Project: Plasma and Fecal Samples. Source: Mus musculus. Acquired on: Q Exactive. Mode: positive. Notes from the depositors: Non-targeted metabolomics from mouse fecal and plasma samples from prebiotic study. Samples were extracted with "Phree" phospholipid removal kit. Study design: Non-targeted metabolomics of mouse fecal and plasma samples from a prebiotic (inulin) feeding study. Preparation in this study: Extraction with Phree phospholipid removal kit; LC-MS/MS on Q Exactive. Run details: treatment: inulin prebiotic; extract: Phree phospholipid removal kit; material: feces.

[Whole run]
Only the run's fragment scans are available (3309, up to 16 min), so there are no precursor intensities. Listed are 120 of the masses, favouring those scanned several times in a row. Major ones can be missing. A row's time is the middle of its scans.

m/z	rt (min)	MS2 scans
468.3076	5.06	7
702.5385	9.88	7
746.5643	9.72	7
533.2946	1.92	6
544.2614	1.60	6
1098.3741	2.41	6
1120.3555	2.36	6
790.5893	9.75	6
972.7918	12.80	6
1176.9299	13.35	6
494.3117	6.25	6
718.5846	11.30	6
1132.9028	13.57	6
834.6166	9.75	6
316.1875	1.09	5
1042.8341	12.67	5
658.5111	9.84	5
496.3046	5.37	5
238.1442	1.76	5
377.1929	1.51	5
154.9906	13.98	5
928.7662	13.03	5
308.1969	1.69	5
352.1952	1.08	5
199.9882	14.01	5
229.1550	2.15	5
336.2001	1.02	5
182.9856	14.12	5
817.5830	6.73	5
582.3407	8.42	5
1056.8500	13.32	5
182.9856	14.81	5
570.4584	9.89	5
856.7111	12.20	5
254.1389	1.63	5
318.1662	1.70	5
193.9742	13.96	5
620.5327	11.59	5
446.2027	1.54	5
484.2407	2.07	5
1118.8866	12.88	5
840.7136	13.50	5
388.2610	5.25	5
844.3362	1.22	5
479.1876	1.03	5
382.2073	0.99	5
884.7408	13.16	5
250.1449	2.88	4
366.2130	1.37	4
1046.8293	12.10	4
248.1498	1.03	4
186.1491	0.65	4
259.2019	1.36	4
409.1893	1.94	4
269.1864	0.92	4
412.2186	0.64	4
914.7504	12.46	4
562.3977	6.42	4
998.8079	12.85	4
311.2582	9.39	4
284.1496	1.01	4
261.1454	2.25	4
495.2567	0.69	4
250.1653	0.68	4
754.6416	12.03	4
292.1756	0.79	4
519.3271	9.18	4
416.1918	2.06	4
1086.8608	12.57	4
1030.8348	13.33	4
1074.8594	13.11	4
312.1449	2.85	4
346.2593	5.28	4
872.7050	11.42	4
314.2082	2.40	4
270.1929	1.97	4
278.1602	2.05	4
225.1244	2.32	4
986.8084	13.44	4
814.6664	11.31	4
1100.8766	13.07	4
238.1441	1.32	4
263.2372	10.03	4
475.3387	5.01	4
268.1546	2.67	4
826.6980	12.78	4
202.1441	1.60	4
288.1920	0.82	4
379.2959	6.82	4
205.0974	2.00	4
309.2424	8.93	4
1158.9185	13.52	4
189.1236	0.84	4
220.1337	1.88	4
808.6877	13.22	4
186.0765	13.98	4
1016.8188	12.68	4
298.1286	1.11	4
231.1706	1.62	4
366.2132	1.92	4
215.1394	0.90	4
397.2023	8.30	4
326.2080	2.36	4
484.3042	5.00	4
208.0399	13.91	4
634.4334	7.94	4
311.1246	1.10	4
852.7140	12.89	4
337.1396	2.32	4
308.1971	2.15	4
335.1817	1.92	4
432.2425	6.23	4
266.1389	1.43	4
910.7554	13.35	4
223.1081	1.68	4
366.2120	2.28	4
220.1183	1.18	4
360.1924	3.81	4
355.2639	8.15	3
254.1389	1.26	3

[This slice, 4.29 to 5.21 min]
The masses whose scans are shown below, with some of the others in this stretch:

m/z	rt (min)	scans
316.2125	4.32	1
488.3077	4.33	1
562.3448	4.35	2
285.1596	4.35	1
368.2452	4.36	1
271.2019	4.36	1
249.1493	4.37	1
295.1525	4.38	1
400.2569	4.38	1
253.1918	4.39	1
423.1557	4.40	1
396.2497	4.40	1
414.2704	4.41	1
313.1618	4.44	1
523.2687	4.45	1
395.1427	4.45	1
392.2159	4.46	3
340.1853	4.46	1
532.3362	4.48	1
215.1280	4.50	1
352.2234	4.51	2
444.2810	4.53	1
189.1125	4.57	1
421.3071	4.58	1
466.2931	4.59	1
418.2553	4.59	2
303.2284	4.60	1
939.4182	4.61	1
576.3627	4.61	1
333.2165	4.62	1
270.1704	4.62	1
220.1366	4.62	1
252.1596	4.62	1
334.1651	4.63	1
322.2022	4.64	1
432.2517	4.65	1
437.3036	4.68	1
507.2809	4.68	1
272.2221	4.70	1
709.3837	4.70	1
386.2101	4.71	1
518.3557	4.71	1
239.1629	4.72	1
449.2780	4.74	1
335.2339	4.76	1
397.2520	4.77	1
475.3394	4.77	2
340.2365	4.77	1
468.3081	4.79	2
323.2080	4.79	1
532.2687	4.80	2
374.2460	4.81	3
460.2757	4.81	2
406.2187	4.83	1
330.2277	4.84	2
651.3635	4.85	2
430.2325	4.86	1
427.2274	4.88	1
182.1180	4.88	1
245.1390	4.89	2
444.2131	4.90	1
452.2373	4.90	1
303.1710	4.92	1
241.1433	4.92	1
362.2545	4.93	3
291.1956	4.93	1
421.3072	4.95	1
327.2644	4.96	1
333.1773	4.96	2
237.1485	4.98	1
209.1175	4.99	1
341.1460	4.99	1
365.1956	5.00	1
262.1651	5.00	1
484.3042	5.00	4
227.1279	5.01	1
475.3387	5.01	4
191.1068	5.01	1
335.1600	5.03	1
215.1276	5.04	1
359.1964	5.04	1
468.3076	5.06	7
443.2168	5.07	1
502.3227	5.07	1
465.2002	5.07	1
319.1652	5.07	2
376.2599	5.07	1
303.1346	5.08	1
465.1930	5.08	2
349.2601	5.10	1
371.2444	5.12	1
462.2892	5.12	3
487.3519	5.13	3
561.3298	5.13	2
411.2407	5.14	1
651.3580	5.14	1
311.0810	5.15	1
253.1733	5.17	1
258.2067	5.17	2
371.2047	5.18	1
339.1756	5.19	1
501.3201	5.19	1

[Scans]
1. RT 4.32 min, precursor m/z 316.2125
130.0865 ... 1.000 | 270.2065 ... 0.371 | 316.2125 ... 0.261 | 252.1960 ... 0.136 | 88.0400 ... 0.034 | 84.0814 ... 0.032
Ion C16H30NO5+, likely [M+H]+ of C16H29NO5; structure open.
Peak formulas, by exact mass: m/z 130.0865 C6H12NO2+ | m/z 252.1960 C15H26NO2+ (loss of CH2O2 + H2O) | m/z 270.2065 C15H28NO3+ (loss of CH2O2) | m/z 316.2125 precursor

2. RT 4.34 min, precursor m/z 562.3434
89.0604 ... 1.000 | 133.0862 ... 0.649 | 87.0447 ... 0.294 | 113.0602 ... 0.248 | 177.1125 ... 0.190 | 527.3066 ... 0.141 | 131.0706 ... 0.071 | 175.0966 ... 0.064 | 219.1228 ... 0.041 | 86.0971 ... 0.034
Ion C24H52NO13+, likely [M+NH4]+ of C24H48O13; structure open.
Peak formulas, by exact mass: m/z 87.0447 C4H7O2+ | m/z 89.0604 C4H9O2+ | m/z 113.0602 C6H9O2+ | m/z 131.0706 C6H11O3+ | m/z 133.0862 C6H13O3+ | m/z 175.0966 C8H15O4+ | m/z 177.1125 C8H17O4+ | m/z 219.1228 C10H19O5+ | m/z 527.3066 C24H47O12+ (loss of H2O + NH3)
Possible structures for C24H48O13 [M+NH4]+ (probability): COC(=O)CCOCCOCCOCCOCCOCCOCCOCCOCCOCCOCCO 0.40 | O=C(O)CCCOCCOCCOCCOCCOCCOCCOCCOCCOCCOCCO (in silico) 0.04 | other 0.56

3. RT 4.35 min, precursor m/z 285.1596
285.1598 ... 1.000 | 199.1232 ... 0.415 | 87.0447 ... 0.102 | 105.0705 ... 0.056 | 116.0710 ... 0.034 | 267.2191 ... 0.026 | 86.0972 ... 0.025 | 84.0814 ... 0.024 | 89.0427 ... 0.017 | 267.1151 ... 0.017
The ion is C17H21N2O2+.
Peak formulas, by exact mass: m/z 84.0814 C5H10N+ | m/z 86.0972 C5H12N+ | m/z 87.0447 C4H7O2+ | m/z 105.0705 C8H9+ | m/z 116.0710 C5H10NO2+ | m/z 199.1232 C13H15N2+ (loss of C4H6O2) | m/z 285.1598 precursor

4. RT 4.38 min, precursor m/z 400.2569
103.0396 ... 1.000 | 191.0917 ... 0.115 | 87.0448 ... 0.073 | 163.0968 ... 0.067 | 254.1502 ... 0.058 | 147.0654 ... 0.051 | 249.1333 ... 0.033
Ion C17H38NO9+, likely [M+NH4]+ of C17H34O9; structure open.
Peak formulas, by exact mass: m/z 87.0448 C4H7O2+ | m/z 103.0396 C4H7O3+ | m/z 147.0654 C6H11O4+ | m/z 163.0968 C7H15O4+ | m/z 191.0917 C8H15O5+

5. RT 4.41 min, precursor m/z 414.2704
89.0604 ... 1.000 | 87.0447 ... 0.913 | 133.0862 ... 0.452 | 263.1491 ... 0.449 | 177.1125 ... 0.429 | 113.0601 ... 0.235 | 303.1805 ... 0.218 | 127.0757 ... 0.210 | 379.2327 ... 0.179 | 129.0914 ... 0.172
Ion C18H40NO9+, likely [M+NH4]+ of C18H36O9; structure open.
Peak formulas, by exact mass: m/z 87.0447 C4H7O2+ | m/z 89.0604 C4H9O2+ | m/z 113.0601 C6H9O2+ | m/z 127.0757 C7H11O2+ | m/z 129.0914 C7H13O2+ | m/z 133.0862 C6H13O3+ | m/z 177.1125 C8H17O4+ | m/z 303.1805 C15H27O6+ | m/z 379.2327 C18H35O8+ (loss of H2O + NH3)

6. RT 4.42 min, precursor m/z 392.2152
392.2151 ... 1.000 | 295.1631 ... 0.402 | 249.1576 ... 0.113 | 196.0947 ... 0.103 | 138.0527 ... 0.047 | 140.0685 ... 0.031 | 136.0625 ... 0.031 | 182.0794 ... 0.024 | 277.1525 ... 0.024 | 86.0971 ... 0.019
Ion C18H31N3NaO5+, likely [M+Na]+ of C18H31N3O5; structure open. Likely class: Carboxylic acids and derivatives.
Peak formulas, by exact mass: m/z 86.0971 C5H12N+ | m/z 138.0527 C5H9NNaO2+ | m/z 140.0685 C5H11NNaO2+ | m/z 182.0794 C7H13NNaO3+ | m/z 196.0947 C8H15NNaO3+ | m/z 249.1576 C12H22N2NaO2+ | m/z 277.1525 C13H22N2NaO3+ | m/z 295.1631 C13H24N2NaO4+ (loss of C5H7NO) | m/z 392.2151 precursor

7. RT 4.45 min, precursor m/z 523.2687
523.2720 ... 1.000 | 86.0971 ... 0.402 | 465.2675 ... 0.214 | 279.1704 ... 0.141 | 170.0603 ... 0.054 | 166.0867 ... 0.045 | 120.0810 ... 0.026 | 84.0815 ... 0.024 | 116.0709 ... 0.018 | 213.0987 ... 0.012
Low-mass fragments fit 120.0810 C8H10N+, 86.0971 C5H12N+, 84.0815 C5H10N+.

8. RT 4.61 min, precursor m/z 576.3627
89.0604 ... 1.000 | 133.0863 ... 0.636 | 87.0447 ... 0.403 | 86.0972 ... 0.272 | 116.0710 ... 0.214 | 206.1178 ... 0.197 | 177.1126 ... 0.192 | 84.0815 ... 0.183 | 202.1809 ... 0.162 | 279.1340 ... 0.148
Low-mass fragments fit 133.0863 C6H13O3+, 116.0710 C5H10NO2+, 89.0604 C4H9O2+, 87.0447 C4H7O2+, 86.0972 C5H12N+, 84.0815 C5H10N+.

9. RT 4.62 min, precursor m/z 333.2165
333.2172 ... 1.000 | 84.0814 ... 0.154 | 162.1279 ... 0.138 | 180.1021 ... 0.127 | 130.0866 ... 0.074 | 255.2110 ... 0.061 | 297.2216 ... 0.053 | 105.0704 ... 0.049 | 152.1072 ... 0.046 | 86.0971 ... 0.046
Tentative formulas, best first: C19H29N2O3+ 0.16. Low-mass fragments fit 162.1279 C11H16N+, 152.1072 C9H14NO+, 130.0866 C6H12NO2+, 105.0704 C8H9+, 86.0971 C5H12N+, 84.0814 C5H10N+.

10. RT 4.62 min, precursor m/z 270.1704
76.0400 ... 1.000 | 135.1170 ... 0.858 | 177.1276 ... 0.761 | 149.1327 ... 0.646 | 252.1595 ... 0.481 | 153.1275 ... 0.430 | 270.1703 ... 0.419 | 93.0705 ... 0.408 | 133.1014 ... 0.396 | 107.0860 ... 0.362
Ion C14H24NO4+, likely [M+H]+ of C14H23NO4; structure open. Likely class: Carboxylic acids and derivatives.
Peak formulas, by exact mass: m/z 76.0400 C2H6NO2+ | m/z 93.0705 C7H9+ | m/z 107.0860 C8H11+ | m/z 133.1014 C10H13+ | m/z 135.1170 C10H15+ | m/z 149.1327 C11H17+ | m/z 153.1275 C10H17O+ | m/z 177.1276 C12H17O+ (loss of C2H7NO3) | m/z 252.1595 C14H22NO3+ (loss of H2O) | m/z 270.1703 precursor
Possible structures for C14H23NO4 [M+H]+ (probability): CCCCCC1C(=O)CCC1CC(=O)NCC(=O)O (in silico) 0.12 | other 0.88

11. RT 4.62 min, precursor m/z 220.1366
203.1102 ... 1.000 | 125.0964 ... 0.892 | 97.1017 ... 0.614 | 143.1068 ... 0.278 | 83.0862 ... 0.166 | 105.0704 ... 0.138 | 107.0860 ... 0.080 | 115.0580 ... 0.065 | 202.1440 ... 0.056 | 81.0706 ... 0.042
The ion is C10H22NO2S+. Likely class: Lactones.
Peak formulas, by exact mass: m/z 81.0706 C6H9+ | m/z 83.0862 C6H11+ | m/z 97.1017 C7H13+ | m/z 105.0704 C8H9+ | m/z 107.0860 C8H11+ | m/z 115.0580 C6H11S+ | m/z 125.0964 C8H13O+ | m/z 143.1068 C8H15O2+ (loss of C2H7NS) | m/z 203.1102 C10H19O2S+ (loss of NH3)

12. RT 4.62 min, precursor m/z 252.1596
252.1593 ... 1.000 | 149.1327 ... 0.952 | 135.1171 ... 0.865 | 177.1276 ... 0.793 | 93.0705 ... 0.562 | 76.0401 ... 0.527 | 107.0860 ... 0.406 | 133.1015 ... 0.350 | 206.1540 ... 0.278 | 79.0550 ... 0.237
Comes out with scan 10, and the two masses fit one molecule, C14H23NO4, as [M+H]+ there and [M+H-H2O]+ here. So this ion is probably C14H22NO3+.
Peak formulas, by exact mass: m/z 76.0401 C2H6NO2+ | m/z 79.0550 C6H7+ | m/z 93.0705 C7H9+ | m/z 107.0860 C8H11+ | m/z 133.1015 C10H13+ | m/z 135.1171 C10H15+ | m/z 149.1327 C11H17+ | m/z 177.1276 C12H17O+ (loss of C2H5NO2) | m/z 206.1540 C13H20NO+ (loss of CH2O2) | m/z 252.1593 precursor

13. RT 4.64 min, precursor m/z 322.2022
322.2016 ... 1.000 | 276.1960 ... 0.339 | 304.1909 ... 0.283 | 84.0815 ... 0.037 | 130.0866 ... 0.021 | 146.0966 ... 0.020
Ion C18H28NO4+, likely [M+H]+ of C18H27NO4; structure open.
Peak formulas, by exact mass: m/z 84.0815 C5H10N+ | m/z 130.0866 C6H12NO2+ | m/z 146.0966 C10H12N+ | m/z 276.1960 C17H26NO2+ (loss of CH2O2) | m/z 304.1909 C18H26NO3+ (loss of H2O) | m/z 322.2016 precursor

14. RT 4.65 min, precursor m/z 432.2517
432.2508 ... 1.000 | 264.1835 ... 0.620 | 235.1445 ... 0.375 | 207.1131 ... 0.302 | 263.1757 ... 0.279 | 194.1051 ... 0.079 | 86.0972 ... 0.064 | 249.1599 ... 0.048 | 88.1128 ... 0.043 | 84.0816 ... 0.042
Tentative formulas, best first: C20H38N3O5S+ 0.17. Low-mass fragments fit 88.1128 C5H14N+, 86.0972 C5H12N+, 84.0816 C5H10N+.

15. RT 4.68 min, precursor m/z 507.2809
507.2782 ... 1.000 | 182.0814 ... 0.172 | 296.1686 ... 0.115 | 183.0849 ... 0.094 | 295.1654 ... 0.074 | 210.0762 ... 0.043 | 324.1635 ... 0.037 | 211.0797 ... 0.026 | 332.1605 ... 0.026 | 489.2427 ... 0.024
Unassigned.

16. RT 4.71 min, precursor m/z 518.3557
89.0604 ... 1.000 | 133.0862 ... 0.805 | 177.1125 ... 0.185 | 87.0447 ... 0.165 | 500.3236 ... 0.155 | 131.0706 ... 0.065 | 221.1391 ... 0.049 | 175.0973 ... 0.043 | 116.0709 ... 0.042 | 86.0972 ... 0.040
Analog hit: undecaethylene glycol | OCCOCCOCCOCCOCCOCCOCCOCCOCCOCCOCCO | [M+NH4]+ | delta -1.9793 | +CH2 -O. 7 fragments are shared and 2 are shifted. That gives C23H48O11 ([M+NH4]+). The formula is firmer than the structure.
Peak formulas, by exact mass: m/z 87.0447 C4H7O2+ | m/z 89.0604 C4H9O2+ | m/z 131.0706 C6H11O3+ | m/z 133.0862 C6H13O3+ | m/z 175.0973 C8H15O4+ | m/z 177.1125 C8H17O4+ | m/z 221.1391 C10H21O5+

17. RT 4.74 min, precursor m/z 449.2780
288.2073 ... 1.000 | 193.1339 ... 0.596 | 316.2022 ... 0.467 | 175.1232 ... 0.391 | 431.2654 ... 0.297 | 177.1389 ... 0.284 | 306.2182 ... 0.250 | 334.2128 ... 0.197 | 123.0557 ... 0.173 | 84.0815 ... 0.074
The ion is C23H37N4O5+. Likely class: Carboxylic acids and derivatives.
Peak formulas, by exact mass: m/z 84.0815 C5H10N+ | m/z 123.0557 C6H7N2O+ | m/z 175.1232 C11H15N2+ | m/z 177.1389 C11H17N2+ | m/z 193.1339 C11H17N2O+ | m/z 288.2073 C17H26N3O+ | m/z 306.2182 C17H28N3O2+ | m/z 316.2022 C18H26N3O2+ | m/z 334.2128 C18H28N3O3+ | m/z 431.2654 C23H35N4O4+ (loss of H2O)

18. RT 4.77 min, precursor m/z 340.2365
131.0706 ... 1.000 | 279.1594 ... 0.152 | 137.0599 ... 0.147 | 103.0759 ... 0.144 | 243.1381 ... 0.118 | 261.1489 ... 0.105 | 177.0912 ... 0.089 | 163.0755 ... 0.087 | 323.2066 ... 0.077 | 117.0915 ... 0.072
Low-mass fragments fit 131.0706 C6H11O3+, 117.0915 C6H13O2+, 103.0759 C5H11O2+.

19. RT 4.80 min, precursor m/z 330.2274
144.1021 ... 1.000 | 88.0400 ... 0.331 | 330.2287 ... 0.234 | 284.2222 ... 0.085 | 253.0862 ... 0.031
Ion C17H32NO5+, likely [M+H]+ of C17H31NO5; structure open.
Peak formulas, by exact mass: m/z 88.0400 C3H6NO2+ | m/z 144.1021 C7H14NO2+ | m/z 284.2222 C16H30NO3+ (loss of CH2O2) | m/z 330.2287 precursor

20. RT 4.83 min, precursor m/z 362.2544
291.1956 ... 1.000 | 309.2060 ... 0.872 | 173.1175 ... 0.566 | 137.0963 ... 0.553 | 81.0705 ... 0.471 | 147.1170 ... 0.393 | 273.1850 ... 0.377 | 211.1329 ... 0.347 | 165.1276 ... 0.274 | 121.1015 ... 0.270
The ion is C18H36NO6+.
Peak formulas, by exact mass: m/z 81.0705 C6H9+ | m/z 121.1015 C9H13+ | m/z 137.0963 C9H13O+ | m/z 147.1170 C11H15+ | m/z 165.1276 C11H17O+ | m/z 173.1175 C9H17O3+ | m/z 273.1850 C18H25O2+ | m/z 291.1956 C18H27O3+ | m/z 309.2060 C18H29O4+ (loss of 2 H2O + NH3)

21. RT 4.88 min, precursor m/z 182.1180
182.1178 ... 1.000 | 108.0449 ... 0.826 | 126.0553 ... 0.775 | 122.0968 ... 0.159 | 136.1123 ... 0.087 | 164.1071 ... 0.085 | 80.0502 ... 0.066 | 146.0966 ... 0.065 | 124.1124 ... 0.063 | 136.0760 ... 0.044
Ion C10H16NO2+, likely [M+H]+ of C10H15NO2; structure open.
Peak formulas, by exact mass: m/z 80.0502 C5H6N+ | m/z 108.0449 C6H6NO+ (loss of C4H10O) | m/z 122.0968 C8H12N+ (loss of C2H4O2) | m/z 124.1124 C8H14N+ (loss of C2H2O2) | m/z 126.0553 C6H8NO2+ (loss of C4H8) | m/z 136.0760 C8H10NO+ (loss of C2H6O) | m/z 136.1123 C9H14N+ (loss of CH2O2) | m/z 146.0966 C10H12N+ (loss of 2 H2O) | m/z 164.1071 C10H14NO+ (loss of H2O) | m/z 182.1178 precursor

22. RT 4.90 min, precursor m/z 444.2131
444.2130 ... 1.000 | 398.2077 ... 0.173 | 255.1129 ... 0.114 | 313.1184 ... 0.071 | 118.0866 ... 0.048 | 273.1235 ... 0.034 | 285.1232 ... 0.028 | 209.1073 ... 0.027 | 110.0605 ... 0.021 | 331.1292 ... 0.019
[M+H]+ of C23H29N3O6; a weak lead is CC(C)CC(NC(Cc1cncn1C(Cc1ccccc1)C1=COCO1)C(=O)O)C(=O)O or something close to it. Likely class: Carboxylic acids and derivatives.
Peak formulas, by exact mass: m/z 110.0605 C6H8NO+ | m/z 118.0866 C5H12NO2+ | m/z 209.1073 C14H13N2+ | m/z 255.1129 C15H15N2O2+ | m/z 273.1235 C15H17N2O3+ | m/z 285.1232 C16H17N2O3+ | m/z 313.1184 C17H17N2O4+ | m/z 331.1292 C17H19N2O5+ | m/z 398.2077 C22H28N3O4+ (loss of CH2O2) | m/z 444.2130 precursor

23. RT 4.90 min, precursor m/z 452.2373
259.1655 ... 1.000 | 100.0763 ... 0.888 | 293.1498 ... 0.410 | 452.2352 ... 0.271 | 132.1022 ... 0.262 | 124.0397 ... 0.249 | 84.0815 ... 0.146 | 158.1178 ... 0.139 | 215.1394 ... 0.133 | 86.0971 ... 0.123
Ion formula probably C22H34N3O7+.
Peak formulas, by exact mass: m/z 84.0815 C5H10N+ | m/z 86.0971 C5H12N+ | m/z 100.0763 C5H10NO+ | m/z 124.0397 C6H6NO2+ | m/z 132.1022 C6H14NO2+ | m/z 158.1178 C8H16NO2+ | m/z 215.1394 C10H19N2O3+ | m/z 259.1655 C12H23N2O4+ | m/z 293.1498 C15H21N2O4+ | m/z 452.2352 precursor

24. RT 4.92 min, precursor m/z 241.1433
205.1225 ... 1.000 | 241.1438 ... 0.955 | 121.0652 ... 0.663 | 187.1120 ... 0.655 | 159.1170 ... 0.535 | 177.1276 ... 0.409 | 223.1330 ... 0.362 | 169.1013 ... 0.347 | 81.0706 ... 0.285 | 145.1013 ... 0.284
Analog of Isolactarorufin (CC1(C)CC2C(C1)C(C)(O)C13CC1(COC3=O)C2O); mass difference -26.0157, -C2H2. 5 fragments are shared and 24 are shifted. Likely C13H20O4, observed as [M+H]+. The link is tentative.
Peak formulas, by exact mass: m/z 81.0706 C6H9+ | m/z 121.0652 C8H9O+ | m/z 145.1013 C11H13+ | m/z 159.1170 C12H15+ | m/z 169.1013 C13H13+ | m/z 177.1276 C12H17O+ (loss of CH2O2 + H2O) | m/z 187.1120 C13H15O+ (loss of 3 H2O) | m/z 205.1225 C13H17O2+ (loss of 2 H2O) | m/z 223.1330 C13H19O3+ (loss of H2O) | m/z 241.1438 precursor

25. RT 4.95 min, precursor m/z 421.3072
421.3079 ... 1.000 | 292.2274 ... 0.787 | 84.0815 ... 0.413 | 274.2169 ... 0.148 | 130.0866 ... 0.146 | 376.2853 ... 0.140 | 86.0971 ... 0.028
Ion formula probably C24H41N2O4+.
Peak formulas, by exact mass: m/z 84.0815 C5H10N+ | m/z 130.0866 C6H12NO2+ | m/z 274.2169 C18H28NO+ | m/z 292.2274 C18H30NO2+ | m/z 376.2853 C23H38NO3+ (loss of CH3NO) | m/z 421.3079 precursor

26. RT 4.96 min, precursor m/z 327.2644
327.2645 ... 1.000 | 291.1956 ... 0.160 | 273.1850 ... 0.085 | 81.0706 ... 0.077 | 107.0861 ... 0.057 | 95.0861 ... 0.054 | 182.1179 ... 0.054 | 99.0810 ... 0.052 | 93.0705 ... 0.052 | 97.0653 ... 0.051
Low-mass fragments fit 107.0861 C8H11+, 99.0810 C6H11O+, 97.0653 C6H9O+, 95.0861 C7H11+, 93.0705 C7H9+, 81.0706 C6H9+.

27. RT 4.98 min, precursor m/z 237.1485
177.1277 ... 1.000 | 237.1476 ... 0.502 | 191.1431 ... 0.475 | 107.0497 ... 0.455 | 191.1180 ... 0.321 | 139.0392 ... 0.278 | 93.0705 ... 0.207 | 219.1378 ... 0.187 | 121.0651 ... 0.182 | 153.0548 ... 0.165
Precursor loses H2O to 219.1378, CH2O2 to 191.1431, C2H4O2 to 177.1277. Low-mass fragments fit 153.0548 C8H9O3+, 139.0392 C7H7O3+, 121.0651 C8H9O+, 107.0497 C7H7O+, 93.0705 C7H9+.

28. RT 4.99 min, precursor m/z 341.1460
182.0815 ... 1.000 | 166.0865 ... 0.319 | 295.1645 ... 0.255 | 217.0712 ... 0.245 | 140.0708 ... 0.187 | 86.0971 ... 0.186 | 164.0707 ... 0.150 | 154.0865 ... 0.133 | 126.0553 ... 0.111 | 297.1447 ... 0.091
Tentative formulas, best first: C14H21N4O6+ 0.28. Low-mass fragments fit 154.0865 C8H12NO2+, 140.0708 C7H10NO2+, 126.0553 C6H8NO2+, 86.0971 C5H12N+.

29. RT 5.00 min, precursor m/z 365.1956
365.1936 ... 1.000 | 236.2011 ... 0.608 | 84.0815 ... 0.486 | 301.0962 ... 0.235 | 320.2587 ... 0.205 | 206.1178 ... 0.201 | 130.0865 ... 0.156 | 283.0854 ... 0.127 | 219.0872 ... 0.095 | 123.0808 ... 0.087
Low-mass fragments fit 130.0865 C6H12NO2+, 123.0808 C8H11O+, 84.0815 C5H10N+.

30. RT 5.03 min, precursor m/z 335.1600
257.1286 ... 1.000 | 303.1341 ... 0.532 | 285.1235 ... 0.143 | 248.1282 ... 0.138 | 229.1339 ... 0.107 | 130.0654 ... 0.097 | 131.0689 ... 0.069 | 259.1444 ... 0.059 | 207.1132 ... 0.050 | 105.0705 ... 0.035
Ion C17H23N2O5+, likely [M+H]+ of C17H22N2O5; structure open.
Peak formulas, by exact mass: m/z 130.0654 C9H8N+ | m/z 207.1132 C11H15N2O2+ | m/z 229.1339 C14H17N2O+ | m/z 248.1282 C14H18NO3+ (loss of C3H5NO2) | m/z 257.1286 C15H17N2O2+ (loss of C2H6O3) | m/z 259.1444 C15H19N2O2+ (loss of C2H4O3) | m/z 285.1235 C16H17N2O3+ | m/z 303.1341 C16H19N2O4+ (loss of CH4O)

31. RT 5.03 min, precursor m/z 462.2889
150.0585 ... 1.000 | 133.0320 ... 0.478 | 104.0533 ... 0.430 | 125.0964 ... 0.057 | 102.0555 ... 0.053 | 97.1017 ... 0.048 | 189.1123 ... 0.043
Ion formula probably C23H44NO6S+.
Peak formulas, by exact mass: m/z 97.1017 C7H13+ | m/z 102.0555 C4H8NO2+ | m/z 104.0533 C4H10NS+ | m/z 125.0964 C8H13O+ | m/z 133.0320 C5H9O2S+ | m/z 150.0585 C5H12NO2S+ | m/z 189.1123 C9H17O4+

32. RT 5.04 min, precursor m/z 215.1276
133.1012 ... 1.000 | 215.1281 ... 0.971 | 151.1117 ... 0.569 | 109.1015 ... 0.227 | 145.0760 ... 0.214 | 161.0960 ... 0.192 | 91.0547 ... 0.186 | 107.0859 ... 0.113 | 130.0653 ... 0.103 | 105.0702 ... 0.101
Tentatively the lipid FA 11:2;O2 (C11H18O4, [M+H]+).
Peak formulas, by exact mass: m/z 91.0547 C7H7+ | m/z 105.0702 C8H9+ | m/z 107.0859 C8H11+ | m/z 109.1015 C8H13+ | m/z 133.1012 C10H13+ | m/z 151.1117 C10H15O+ (loss of CH2O2 + H2O) | m/z 161.0960 C11H13O+ (loss of 3 H2O) | m/z 215.1281 precursor

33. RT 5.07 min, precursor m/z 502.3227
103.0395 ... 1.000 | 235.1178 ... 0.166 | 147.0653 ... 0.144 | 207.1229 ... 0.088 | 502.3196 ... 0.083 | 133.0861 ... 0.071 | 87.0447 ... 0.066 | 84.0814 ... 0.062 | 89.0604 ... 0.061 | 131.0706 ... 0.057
Ion C22H48NO11+, likely [M+NH4]+ of C22H44O11; structure open.
Peak formulas, by exact mass: m/z 87.0447 C4H7O2+ | m/z 89.0604 C4H9O2+ | m/z 103.0395 C4H7O3+ | m/z 131.0706 C6H11O3+ | m/z 133.0861 C6H13O3+ | m/z 147.0653 C6H11O4+ | m/z 207.1229 C9H19O5+ | m/z 235.1178 C10H19O6+ | m/z 502.3196 precursor
Possible structures for C22H44O11 [M+NH4]+ (probability): CC(C)(C)OC(=O)COCCOCCOCCOCCOCCOCCOCCOCCO 0.34 | COCCOCCOCCOCCOCCOCCOCCOCCOCC(=O)OC(C)C (in silico) 0.06 | other 0.60

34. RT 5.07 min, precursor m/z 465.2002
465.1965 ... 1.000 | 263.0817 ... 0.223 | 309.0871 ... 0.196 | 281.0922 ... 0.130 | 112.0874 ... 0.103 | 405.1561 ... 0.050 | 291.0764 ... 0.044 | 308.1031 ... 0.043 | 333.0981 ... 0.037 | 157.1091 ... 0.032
Low-mass fragments fit 112.0874 C5H10N3+.

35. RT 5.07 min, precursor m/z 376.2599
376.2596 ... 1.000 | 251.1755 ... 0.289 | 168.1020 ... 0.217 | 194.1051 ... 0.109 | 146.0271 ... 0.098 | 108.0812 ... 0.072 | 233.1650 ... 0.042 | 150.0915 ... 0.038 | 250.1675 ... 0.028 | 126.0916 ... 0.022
Best formula C21H33N3O3 as [M+H]+; not identified further.
Peak formulas, by exact mass: m/z 108.0812 C7H10N+ | m/z 126.0916 C7H12NO+ | m/z 150.0915 C9H12NO+ | m/z 168.1020 C9H14NO2+ | m/z 194.1051 C10H14N2O2+• | m/z 233.1650 C14H21N2O+ | m/z 251.1755 C14H23N2O2+ | m/z 376.2596 precursor

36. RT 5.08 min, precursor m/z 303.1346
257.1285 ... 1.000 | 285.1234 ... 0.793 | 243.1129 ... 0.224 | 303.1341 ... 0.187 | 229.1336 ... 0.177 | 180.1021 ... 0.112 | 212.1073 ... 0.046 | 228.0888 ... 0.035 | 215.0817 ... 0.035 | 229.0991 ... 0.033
The ion is C16H19N2O4+.
Peak formulas, by exact mass: m/z 180.1021 C10H14NO2+ | m/z 212.1073 C14H14NO+ (loss of C2H5NO3) | m/z 229.1336 C14H17N2O+ (loss of C2H2O3) | m/z 243.1129 C14H15N2O2+ (loss of C2H4O2) | m/z 257.1285 C15H17N2O2+ (loss of CH2O2) | m/z 285.1234 C16H17N2O3+ (loss of H2O) | m/z 303.1341 precursor

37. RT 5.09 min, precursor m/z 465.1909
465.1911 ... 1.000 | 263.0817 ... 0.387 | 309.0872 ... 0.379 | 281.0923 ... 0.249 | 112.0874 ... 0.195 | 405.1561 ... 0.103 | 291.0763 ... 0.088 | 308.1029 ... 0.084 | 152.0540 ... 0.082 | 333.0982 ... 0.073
Tentative formulas, best first: C21H30N4O6P+ 0.11. Low-mass fragments fit 112.0874 C5H10N3+.

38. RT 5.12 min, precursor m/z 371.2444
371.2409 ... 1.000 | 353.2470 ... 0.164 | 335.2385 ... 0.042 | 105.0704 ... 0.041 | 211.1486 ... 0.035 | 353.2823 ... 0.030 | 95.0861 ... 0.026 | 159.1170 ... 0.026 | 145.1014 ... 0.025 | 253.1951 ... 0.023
Low-mass fragments fit 159.1170 C12H15+, 145.1014 C11H13+, 105.0704 C8H9+, 95.0861 C7H11+.

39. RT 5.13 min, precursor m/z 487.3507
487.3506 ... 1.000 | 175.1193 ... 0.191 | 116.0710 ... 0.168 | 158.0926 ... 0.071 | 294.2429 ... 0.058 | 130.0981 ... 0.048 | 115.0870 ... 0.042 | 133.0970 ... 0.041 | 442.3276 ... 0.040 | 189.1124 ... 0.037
Tentative formulas, best first: C24H47N4O6+ 0.24. Low-mass fragments fit 158.0926 C6H12N3O2+, 133.0970 C5H13N2O2+, 116.0710 C5H10NO2+, 115.0870 C5H11N2O+.

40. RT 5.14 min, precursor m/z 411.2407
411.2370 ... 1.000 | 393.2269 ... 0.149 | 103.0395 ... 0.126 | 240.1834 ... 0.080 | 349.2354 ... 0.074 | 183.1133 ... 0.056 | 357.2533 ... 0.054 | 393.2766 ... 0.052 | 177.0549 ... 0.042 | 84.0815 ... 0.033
Low-mass fragments fit 103.0395 C4H7O3+, 84.0815 C5H10N+.

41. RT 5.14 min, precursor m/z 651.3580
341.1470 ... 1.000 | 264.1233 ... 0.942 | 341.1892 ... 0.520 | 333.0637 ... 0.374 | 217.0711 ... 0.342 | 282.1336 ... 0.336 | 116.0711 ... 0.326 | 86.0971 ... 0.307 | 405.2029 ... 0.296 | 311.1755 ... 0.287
Ion C32H51N4O10+, likely [M+H]+ of C32H50N4O10; structure open. This scan alone may not settle the call.
Peak formulas, by exact mass: m/z 86.0971 C5H12N+ | m/z 116.0711 C5H10NO2+ | m/z 217.0711 C9H13O6+ | m/z 264.1233 C14H18NO4+ | m/z 282.1336 C14H20NO5+ | m/z 311.1755 C19H23N2O2+ | m/z 341.1470 C14H21N4O6+ | m/z 341.1892 C23H23N3+• | m/z 405.2029 C21H29N2O6+

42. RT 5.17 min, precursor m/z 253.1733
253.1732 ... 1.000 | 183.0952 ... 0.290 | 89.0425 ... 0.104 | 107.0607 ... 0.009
The ion is C14H25N2S+.
Peak formulas, by exact mass: m/z 89.0425 C4H9S+ | m/z 183.0952 C9H15N2S+ (loss of C5H10) | m/z 253.1732 precursor
Possible structures for C14H24N2S [M+H]+ (probability): CCC(CC)N(CCCSC)c1ccccn1 (in silico) 0.13 | other 0.87

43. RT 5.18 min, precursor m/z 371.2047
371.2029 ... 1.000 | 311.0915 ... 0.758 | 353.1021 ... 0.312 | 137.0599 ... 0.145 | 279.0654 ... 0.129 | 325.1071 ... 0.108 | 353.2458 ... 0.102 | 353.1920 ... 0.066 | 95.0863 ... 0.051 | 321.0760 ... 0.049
Low-mass fragments fit 95.0863 C7H11+.

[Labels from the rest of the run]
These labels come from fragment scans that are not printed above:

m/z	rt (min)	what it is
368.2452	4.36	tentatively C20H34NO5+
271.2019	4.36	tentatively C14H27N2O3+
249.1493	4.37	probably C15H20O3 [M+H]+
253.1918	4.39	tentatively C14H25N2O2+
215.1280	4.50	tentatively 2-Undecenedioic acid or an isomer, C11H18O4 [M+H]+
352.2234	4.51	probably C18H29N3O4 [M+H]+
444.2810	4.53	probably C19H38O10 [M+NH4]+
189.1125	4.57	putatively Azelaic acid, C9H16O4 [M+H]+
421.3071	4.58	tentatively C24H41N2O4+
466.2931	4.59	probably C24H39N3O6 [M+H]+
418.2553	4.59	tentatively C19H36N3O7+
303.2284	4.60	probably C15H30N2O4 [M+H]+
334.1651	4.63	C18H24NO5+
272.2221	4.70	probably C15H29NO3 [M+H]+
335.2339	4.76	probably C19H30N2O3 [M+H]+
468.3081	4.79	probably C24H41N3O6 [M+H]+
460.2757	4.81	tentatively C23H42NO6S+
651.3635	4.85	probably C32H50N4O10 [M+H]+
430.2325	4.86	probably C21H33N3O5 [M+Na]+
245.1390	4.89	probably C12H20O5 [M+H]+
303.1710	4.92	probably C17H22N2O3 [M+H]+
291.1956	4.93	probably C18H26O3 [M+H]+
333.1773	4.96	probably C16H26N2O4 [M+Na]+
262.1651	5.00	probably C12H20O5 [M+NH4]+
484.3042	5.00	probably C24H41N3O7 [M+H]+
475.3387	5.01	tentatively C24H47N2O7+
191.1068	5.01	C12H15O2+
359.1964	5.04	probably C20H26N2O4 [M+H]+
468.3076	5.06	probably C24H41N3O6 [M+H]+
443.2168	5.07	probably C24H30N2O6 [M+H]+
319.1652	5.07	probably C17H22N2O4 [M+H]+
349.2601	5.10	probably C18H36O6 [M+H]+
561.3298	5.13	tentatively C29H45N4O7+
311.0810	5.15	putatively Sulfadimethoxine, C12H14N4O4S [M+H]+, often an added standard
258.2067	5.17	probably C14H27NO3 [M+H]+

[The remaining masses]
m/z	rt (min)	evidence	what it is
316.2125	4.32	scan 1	probably C16H29NO5 [M+H]+
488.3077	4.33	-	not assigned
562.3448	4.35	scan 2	probably C24H48O13 [M+NH4]+
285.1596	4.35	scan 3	C17H21N2O2+
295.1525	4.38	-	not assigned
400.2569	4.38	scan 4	probably C17H34O9 [M+NH4]+
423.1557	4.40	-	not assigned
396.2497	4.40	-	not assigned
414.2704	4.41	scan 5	probably C18H36O9 [M+NH4]+
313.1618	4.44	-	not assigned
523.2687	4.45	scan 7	not assigned
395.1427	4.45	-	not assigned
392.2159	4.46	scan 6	probably C18H31N3O5 [M+Na]+
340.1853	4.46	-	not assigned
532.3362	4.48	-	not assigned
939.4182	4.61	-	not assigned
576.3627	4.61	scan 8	not assigned
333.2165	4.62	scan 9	not assigned
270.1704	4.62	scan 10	probably C14H23NO4 [M+H]+
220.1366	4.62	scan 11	C10H22NO2S+
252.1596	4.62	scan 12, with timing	probably [M+H-H2O]+ of the molecule that gives 270.1704 (C14H23NO4)
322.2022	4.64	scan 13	probably C18H27NO4 [M+H]+
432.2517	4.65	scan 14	not assigned
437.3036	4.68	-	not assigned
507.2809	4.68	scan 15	not assigned
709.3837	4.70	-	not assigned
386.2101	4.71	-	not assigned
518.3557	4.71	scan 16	probably C23H48O11 [M+NH4]+
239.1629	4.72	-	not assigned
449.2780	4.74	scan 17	C23H37N4O5+
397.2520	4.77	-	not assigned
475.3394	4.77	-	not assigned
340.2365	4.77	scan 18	not assigned
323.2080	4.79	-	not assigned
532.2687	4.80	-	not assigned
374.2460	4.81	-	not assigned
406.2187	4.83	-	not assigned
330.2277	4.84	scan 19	probably C17H31NO5 [M+H]+
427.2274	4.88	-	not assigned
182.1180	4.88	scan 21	probably C10H15NO2 [M+H]+
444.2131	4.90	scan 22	tentatively CC(C)CC(NC(Cc1cncn1C(Cc1ccccc1)C1=COCO1)C(=O)O)C(=O)O or an isomer, C23H29N3O6 [M+H]+
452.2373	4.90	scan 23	tentatively C22H34N3O7+
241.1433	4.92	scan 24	probably C13H20O4 [M+H]+
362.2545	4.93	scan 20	C18H36NO6+
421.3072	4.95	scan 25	tentatively C24H41N2O4+
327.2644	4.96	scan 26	not assigned
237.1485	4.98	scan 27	not assigned
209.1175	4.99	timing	probably [M+H-2H2O]+ of the molecule that gives 262.1651 (C12H20O5)
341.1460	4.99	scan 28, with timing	probably [M+Na]+ of the molecule that gives 319.1652 (C17H22N2O4)
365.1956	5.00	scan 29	not assigned
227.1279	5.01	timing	probably [M+H-H2O]+ of the molecule that gives 262.1651 (C12H20O5)
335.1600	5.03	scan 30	probably C17H22N2O5 [M+H]+
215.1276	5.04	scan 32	tentatively FA 11:2;O2, C11H18O4 [M+H]+
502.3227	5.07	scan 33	probably C22H44O11 [M+NH4]+
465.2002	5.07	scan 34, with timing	probably [M+Na]+ of the molecule that gives 443.2168 (C24H30N2O6)
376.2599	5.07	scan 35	probably C21H33N3O3 [M+H]+
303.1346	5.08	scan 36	C16H19N2O4+
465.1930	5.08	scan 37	not assigned
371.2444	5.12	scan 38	not assigned
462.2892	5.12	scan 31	tentatively C23H44NO6S+
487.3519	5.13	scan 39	not assigned
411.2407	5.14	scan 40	not assigned
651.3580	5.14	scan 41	probably C32H50N4O10 [M+H]+
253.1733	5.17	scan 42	C14H25N2S+
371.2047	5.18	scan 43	not assigned
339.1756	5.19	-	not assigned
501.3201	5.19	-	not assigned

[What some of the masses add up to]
- At 4.62 min, 2 masses probably come from one molecule, C14H23NO4: 270.1704 [M+H]+ and 252.1596 [M+H-H2O]+.
- At 5.00 min, 3 masses probably come from one molecule, C12H20O5: 262.1651 [M+NH4]+, 227.1279 [M+H-H2O]+ and 209.1175 [M+H-2H2O]+.
- At 5.07 min, 2 masses probably come from one molecule, C24H30N2O6: 443.2168 [M+H]+ and 465.2002 [M+Na]+.
- At 5.07 min, 2 masses probably come from one molecule, C17H22N2O4: 319.1652 [M+H]+ and 341.1460 [M+Na]+.